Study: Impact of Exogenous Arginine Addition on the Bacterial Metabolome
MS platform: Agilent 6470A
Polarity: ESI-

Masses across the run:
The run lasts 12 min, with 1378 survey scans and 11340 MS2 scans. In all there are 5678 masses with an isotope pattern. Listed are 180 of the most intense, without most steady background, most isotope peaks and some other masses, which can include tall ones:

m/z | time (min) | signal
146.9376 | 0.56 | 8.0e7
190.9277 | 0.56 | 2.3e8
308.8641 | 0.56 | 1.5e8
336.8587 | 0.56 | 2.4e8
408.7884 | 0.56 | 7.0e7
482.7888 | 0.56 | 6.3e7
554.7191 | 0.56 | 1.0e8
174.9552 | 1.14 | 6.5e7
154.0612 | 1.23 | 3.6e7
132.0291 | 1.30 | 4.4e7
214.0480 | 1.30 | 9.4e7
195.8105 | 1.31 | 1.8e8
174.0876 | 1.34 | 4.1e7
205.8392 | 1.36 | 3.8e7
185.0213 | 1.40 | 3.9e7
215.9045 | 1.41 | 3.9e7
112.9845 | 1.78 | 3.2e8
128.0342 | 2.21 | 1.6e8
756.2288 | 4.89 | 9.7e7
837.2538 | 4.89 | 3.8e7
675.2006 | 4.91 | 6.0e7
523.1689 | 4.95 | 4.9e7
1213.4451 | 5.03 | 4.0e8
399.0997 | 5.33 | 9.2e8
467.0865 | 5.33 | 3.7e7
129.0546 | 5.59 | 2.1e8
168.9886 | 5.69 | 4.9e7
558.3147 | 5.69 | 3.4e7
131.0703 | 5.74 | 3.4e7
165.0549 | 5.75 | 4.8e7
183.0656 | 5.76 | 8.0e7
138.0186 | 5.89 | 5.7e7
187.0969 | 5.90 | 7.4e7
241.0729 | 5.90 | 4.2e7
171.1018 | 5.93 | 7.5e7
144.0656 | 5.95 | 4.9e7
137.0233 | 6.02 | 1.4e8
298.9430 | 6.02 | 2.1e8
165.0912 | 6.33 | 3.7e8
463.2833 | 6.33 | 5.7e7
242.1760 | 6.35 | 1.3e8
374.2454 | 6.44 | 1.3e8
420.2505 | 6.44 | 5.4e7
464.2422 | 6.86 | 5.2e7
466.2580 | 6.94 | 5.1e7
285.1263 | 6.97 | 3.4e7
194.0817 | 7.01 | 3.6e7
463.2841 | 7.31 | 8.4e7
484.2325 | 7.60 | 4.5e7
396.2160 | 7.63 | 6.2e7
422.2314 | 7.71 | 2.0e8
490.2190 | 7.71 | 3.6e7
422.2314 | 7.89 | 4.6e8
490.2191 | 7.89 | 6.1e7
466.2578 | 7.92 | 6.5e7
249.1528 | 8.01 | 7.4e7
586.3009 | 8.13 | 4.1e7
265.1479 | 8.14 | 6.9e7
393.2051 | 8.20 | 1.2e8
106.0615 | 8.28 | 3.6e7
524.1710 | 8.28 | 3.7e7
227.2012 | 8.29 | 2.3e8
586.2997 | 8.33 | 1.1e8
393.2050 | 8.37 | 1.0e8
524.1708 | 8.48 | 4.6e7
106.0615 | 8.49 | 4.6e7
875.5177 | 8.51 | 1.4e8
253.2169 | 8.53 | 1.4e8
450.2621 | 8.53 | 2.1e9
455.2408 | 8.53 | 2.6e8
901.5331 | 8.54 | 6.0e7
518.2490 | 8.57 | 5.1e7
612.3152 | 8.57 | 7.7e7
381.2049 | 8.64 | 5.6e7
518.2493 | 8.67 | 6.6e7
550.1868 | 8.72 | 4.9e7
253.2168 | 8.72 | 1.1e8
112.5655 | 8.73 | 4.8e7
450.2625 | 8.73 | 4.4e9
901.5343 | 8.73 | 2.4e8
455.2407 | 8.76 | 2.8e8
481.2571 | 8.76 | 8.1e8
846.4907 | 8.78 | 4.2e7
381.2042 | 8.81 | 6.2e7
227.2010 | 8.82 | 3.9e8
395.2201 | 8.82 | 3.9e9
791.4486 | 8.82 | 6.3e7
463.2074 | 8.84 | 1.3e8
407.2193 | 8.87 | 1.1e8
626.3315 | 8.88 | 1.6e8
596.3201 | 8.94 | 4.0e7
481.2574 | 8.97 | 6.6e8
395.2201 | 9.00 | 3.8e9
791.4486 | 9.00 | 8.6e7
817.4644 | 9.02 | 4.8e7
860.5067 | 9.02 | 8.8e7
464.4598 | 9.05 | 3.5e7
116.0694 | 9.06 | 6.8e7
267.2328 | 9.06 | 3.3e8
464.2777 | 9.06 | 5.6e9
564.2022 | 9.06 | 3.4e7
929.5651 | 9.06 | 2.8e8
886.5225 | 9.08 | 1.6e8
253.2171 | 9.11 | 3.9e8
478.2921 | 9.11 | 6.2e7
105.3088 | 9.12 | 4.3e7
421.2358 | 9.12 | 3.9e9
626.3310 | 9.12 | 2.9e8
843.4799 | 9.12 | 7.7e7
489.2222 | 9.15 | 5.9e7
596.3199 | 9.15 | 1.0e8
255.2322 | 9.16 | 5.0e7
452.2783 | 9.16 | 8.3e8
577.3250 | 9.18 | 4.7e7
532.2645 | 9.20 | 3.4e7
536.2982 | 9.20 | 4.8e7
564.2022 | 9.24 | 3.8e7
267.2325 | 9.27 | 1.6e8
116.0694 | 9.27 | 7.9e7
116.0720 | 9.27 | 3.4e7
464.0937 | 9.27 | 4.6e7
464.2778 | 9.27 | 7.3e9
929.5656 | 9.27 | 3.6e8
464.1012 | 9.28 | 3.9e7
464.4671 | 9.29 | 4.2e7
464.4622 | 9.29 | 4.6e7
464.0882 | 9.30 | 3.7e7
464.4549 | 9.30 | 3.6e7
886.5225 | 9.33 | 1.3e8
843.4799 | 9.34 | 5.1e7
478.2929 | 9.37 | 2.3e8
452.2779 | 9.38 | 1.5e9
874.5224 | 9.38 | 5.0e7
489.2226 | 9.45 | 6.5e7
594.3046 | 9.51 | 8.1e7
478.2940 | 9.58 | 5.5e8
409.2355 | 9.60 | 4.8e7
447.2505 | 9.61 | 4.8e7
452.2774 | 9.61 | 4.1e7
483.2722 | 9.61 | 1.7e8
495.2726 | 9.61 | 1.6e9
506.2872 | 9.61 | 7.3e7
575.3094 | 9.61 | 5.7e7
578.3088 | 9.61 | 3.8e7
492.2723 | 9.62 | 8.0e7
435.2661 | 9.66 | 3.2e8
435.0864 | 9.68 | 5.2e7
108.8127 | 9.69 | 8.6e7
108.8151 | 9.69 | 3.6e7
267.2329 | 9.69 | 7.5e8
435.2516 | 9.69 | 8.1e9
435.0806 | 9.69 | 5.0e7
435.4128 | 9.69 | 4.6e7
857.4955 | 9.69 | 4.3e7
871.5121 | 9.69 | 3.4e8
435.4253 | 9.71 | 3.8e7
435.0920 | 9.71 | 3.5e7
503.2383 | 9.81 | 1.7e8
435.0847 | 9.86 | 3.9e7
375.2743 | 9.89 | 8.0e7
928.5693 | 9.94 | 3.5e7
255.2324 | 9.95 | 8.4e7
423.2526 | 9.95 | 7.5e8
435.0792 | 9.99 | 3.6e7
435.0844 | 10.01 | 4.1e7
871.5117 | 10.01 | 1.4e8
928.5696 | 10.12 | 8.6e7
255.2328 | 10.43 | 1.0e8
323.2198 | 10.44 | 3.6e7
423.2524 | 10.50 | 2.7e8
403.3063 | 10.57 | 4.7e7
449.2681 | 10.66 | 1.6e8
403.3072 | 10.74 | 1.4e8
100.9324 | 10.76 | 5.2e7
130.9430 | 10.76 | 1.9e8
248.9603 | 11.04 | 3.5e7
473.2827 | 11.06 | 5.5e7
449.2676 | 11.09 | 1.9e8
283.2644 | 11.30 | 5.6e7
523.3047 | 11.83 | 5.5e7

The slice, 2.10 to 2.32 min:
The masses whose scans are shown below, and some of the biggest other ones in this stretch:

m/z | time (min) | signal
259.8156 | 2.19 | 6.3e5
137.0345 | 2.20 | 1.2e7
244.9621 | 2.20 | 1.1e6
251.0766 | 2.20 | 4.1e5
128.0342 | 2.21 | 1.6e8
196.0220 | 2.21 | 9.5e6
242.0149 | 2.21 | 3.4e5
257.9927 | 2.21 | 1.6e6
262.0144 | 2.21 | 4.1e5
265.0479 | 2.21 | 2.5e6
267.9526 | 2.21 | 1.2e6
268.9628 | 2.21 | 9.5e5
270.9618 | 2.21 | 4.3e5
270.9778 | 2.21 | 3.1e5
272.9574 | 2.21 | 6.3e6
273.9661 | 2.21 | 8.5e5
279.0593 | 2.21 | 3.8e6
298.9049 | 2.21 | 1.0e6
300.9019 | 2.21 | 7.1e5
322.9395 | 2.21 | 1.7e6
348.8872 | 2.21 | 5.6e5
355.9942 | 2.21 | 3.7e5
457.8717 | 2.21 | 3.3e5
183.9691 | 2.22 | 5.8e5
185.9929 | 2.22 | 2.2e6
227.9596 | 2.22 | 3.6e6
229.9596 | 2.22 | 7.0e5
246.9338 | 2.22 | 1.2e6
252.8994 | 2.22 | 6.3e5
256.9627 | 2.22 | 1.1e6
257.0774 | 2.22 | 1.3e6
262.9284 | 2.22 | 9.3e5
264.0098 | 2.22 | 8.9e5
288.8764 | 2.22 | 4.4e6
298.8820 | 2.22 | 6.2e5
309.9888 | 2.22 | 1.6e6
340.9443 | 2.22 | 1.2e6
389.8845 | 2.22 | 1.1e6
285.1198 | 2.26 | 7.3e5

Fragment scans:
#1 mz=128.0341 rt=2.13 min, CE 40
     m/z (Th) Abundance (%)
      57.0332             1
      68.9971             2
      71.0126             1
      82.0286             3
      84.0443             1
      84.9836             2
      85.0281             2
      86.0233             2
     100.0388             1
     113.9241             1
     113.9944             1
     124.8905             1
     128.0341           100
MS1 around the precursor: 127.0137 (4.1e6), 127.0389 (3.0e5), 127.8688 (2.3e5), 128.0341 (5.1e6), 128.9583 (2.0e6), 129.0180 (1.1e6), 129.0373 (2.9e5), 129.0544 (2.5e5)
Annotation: The ion is C5H6NO3-. Confidence 0.90.
Peak formulas, by exact mass:
  128.0341: C5H6NO3- precursor
  100.0388: C4H6NO2- (CO lost)
  86.0233: C3H4NO2- (C2H2O lost)
  85.0281: C4H5O2- (HNCO lost)
  84.0443: C4H6NO- (CO2 lost)
  82.0286: C4H4NO- (CH2O2 lost)
  71.0126: C3H3O2- (C2H3NO lost)
  68.9971: C3HO2- (C2H5NO lost)

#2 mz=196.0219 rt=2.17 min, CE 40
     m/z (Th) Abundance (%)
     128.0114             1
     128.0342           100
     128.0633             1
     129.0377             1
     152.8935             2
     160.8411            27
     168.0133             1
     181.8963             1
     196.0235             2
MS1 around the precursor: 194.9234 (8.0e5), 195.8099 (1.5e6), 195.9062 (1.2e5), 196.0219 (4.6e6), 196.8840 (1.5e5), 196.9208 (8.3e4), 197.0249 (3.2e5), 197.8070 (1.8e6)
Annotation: Best ion formula, uncertain: C6H7NNaO5-. This ion alone may not settle the call. Confidence 0.87.
Peak formulas, by exact mass:
  196.0235: C6H7NNaO5- precursor
  128.0342: C5H6NO3- (CHNaO2 lost)

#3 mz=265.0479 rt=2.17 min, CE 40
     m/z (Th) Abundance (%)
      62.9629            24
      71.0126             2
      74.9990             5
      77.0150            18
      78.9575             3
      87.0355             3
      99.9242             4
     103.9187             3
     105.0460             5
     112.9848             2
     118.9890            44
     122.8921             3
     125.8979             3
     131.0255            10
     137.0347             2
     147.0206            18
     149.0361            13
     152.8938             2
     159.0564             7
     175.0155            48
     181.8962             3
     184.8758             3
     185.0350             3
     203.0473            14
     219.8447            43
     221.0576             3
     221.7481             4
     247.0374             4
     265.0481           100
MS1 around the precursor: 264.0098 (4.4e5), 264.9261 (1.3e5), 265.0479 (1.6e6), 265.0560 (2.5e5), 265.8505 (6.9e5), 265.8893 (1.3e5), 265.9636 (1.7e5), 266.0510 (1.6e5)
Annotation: Likely formula C9H15O7P ([M-H]-, ion C9H14O7P-). Confidence 0.98. Likely class: Carboxylic acids and derivatives.
Structure candidates for C9H15O7P [M-H]-, most likely first:
  3-[bis(2-carboxyethyl)phosphoryl]propanoic acid, O=C(O)CCP(=O)(CCC(=O)O)CCC(=O)O, p=0.43
  O=C(O)CCC(CP(O)CCC(=O)O)C(=O)O, p=0.06
  C=C(CP(=O)(CCC(=O)O)CCC(=O)O)OO, p=0.04
  none of these, p=0.47
Peak formulas, by exact mass:
  265.0481: C9H14O7P- precursor
  247.0374: C9H12O6P- (H2O lost)
  221.0576: C8H14O5P- (CO2 lost)
  203.0473: C8H12O4P- (CH2O3 lost)
  185.0350: C8H10O3P- (CH4O4 lost)
  175.0155: C6H8O4P- (C3H6O3 lost)
  149.0361: C5H10O3P- (C4H4O4 lost)
  147.0206: C5H8O3P- (C4H6O4 lost)
  118.9890: C3H4O3P- (C6H10O4 lost)
  71.0126: C3H3O2- (C6H11O5P lost)

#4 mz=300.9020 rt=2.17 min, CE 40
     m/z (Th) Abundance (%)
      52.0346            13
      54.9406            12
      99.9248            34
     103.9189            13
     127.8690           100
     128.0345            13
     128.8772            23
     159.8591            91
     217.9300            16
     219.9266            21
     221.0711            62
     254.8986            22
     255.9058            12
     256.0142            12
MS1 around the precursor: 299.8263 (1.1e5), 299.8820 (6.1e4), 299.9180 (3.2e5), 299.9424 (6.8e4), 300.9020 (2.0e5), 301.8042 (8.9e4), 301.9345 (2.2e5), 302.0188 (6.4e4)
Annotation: Reads as inorganic or metal-containing ion. Confidence 0.65.

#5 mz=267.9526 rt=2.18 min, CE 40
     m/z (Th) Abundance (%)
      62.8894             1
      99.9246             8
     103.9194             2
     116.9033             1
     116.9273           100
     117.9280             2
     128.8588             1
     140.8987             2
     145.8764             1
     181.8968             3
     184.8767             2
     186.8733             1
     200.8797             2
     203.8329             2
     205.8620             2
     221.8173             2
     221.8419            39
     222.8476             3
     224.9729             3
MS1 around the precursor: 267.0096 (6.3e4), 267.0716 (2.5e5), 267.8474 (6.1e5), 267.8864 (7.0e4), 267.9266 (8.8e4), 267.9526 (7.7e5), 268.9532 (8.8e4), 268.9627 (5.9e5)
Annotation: Reads as inorganic or metal-containing ion. Confidence 0.80.

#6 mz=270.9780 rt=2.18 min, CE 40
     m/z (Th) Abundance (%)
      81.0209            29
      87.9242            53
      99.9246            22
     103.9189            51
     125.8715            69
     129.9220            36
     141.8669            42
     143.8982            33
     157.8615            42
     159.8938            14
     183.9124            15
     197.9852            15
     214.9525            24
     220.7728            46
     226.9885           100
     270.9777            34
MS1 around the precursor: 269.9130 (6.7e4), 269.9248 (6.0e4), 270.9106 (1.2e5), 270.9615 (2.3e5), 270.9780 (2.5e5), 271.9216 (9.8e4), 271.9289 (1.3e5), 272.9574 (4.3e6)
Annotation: Reads as inorganic or metal-containing ion. Confidence 0.65. The spectrum may be mixed.

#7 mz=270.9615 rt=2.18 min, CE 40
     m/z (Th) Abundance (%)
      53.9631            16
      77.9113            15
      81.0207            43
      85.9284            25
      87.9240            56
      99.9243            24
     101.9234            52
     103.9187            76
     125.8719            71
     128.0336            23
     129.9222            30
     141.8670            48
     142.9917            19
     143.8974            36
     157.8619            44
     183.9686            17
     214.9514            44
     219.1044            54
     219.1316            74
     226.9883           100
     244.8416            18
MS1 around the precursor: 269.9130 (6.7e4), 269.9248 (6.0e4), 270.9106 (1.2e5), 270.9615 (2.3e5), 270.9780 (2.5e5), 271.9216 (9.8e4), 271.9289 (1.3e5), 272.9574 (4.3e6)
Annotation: Reads as inorganic or metal-containing ion. Confidence 0.65. The spectrum may be mixed.

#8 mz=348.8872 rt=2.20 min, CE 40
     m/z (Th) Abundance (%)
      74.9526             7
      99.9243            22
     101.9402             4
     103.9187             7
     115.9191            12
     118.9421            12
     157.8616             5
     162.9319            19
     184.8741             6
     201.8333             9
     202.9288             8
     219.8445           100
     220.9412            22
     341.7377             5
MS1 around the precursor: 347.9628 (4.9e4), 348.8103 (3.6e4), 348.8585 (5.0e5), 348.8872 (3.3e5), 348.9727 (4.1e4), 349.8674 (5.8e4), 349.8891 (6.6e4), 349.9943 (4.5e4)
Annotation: Reads as inorganic or metal-containing ion. Confidence 0.65. The spectrum may be mixed.

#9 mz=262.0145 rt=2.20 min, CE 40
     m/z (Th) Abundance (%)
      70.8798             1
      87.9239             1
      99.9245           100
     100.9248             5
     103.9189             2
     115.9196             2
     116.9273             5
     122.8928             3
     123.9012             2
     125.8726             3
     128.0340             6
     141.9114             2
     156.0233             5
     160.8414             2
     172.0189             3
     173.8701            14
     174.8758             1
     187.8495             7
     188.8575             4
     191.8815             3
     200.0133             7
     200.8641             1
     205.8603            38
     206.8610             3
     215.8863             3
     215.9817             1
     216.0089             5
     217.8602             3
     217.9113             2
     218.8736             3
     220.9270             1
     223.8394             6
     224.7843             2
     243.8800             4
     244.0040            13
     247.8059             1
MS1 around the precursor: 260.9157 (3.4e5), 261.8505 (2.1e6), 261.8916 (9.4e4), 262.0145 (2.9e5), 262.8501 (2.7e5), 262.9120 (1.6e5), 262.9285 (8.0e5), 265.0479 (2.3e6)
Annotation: Reads as inorganic or metal-containing ion. Confidence 0.65. The spectrum may be mixed.

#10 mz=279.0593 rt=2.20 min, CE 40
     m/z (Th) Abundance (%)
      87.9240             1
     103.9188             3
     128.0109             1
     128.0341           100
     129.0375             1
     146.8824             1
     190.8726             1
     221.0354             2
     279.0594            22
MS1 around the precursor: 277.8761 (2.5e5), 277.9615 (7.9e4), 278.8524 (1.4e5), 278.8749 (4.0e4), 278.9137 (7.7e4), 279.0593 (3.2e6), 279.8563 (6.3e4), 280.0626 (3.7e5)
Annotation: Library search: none. Candidate ion formulas, none certain: C5H16N2O9P- 0.12.

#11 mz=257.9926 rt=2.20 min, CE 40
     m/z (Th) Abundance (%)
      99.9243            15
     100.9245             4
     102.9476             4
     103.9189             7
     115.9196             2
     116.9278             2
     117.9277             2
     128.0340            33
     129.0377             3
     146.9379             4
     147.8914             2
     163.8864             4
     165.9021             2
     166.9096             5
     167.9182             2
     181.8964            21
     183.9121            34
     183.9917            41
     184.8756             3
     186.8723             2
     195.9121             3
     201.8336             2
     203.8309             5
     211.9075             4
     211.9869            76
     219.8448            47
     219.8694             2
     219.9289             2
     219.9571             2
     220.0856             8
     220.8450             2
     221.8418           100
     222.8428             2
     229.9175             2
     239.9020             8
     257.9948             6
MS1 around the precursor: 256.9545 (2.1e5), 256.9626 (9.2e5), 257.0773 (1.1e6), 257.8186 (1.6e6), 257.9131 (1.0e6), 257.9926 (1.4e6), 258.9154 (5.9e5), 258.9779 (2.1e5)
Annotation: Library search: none. No formula scored well. Neutral losses: CH2O2 to 211.9869, C2H2O3 to 183.9917. The spectrum may be mixed.

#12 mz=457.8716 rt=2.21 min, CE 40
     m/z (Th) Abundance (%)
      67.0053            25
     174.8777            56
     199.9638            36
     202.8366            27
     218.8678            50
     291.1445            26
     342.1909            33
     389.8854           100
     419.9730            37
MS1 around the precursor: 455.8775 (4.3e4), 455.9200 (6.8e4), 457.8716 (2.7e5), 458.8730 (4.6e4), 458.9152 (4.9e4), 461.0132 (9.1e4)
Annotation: Reads as inorganic or metal-containing ion. Confidence 0.65.

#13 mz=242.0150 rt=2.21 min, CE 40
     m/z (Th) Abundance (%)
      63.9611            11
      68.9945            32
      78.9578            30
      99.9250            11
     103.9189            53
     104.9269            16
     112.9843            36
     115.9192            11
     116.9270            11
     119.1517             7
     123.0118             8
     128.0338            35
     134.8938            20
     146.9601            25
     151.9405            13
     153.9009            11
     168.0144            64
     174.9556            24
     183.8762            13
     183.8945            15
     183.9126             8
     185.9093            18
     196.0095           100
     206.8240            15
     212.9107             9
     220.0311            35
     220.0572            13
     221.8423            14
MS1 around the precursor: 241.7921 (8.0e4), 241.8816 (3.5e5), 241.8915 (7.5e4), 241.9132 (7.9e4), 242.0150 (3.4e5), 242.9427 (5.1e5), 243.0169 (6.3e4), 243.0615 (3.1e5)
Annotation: Reads as inorganic or metal-containing ion. Confidence 0.65. The spectrum may be mixed.

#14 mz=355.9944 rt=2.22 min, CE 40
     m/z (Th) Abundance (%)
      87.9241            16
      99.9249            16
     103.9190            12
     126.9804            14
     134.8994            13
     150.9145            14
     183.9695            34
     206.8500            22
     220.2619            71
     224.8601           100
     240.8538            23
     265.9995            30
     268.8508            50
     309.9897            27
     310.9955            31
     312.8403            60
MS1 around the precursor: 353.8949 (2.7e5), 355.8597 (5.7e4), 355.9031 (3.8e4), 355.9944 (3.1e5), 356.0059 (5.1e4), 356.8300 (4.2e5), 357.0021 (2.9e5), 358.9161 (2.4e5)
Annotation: Reads as inorganic or metal-containing ion. Confidence 0.65.

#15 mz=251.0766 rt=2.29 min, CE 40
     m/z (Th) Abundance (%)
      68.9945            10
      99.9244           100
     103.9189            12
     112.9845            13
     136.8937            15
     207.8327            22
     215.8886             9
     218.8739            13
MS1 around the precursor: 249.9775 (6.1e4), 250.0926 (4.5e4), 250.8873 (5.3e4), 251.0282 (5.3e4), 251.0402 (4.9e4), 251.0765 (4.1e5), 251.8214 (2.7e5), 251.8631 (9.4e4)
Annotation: Reads as inorganic or metal-containing ion. Confidence 0.80. The spectrum may be mixed.

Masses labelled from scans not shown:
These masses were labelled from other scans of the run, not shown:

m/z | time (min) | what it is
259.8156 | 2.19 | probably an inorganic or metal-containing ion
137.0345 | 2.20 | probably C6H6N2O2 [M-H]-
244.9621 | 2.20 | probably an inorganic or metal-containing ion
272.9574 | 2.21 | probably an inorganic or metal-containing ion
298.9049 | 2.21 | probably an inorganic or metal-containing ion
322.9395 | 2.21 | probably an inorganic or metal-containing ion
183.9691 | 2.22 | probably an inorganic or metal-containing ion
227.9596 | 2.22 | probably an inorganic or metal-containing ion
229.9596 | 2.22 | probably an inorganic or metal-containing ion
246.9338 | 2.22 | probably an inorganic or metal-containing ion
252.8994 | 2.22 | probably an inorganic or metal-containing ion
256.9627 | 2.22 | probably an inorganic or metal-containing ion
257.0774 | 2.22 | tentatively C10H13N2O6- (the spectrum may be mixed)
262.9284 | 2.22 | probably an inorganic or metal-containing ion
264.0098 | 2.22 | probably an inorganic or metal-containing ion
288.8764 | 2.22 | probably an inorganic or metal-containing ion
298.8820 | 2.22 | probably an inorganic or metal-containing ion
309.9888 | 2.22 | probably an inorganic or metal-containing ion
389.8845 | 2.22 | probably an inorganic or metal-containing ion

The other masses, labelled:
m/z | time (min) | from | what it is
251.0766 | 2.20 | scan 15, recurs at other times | probably an inorganic or metal-containing ion (perhaps background, or a peak's tail)
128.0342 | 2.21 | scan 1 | C5H6NO3-
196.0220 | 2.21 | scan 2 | tentatively C6H7NNaO5-
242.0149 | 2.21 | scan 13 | probably an inorganic or metal-containing ion
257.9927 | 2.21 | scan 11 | unlabelled
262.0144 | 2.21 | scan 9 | probably an inorganic or metal-containing ion
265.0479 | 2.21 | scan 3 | probably C9H15O7P [M-H]-
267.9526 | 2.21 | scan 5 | probably an inorganic or metal-containing ion
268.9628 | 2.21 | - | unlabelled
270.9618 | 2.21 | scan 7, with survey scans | probably an isotope peak of 268.9628
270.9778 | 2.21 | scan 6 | probably an inorganic or metal-containing ion
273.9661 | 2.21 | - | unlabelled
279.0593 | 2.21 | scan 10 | unlabelled
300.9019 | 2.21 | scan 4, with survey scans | probably an isotope peak of 298.9049
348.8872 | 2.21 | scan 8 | probably an inorganic or metal-containing ion
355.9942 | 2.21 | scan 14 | probably an inorganic or metal-containing ion
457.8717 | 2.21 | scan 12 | probably an inorganic or metal-containing ion
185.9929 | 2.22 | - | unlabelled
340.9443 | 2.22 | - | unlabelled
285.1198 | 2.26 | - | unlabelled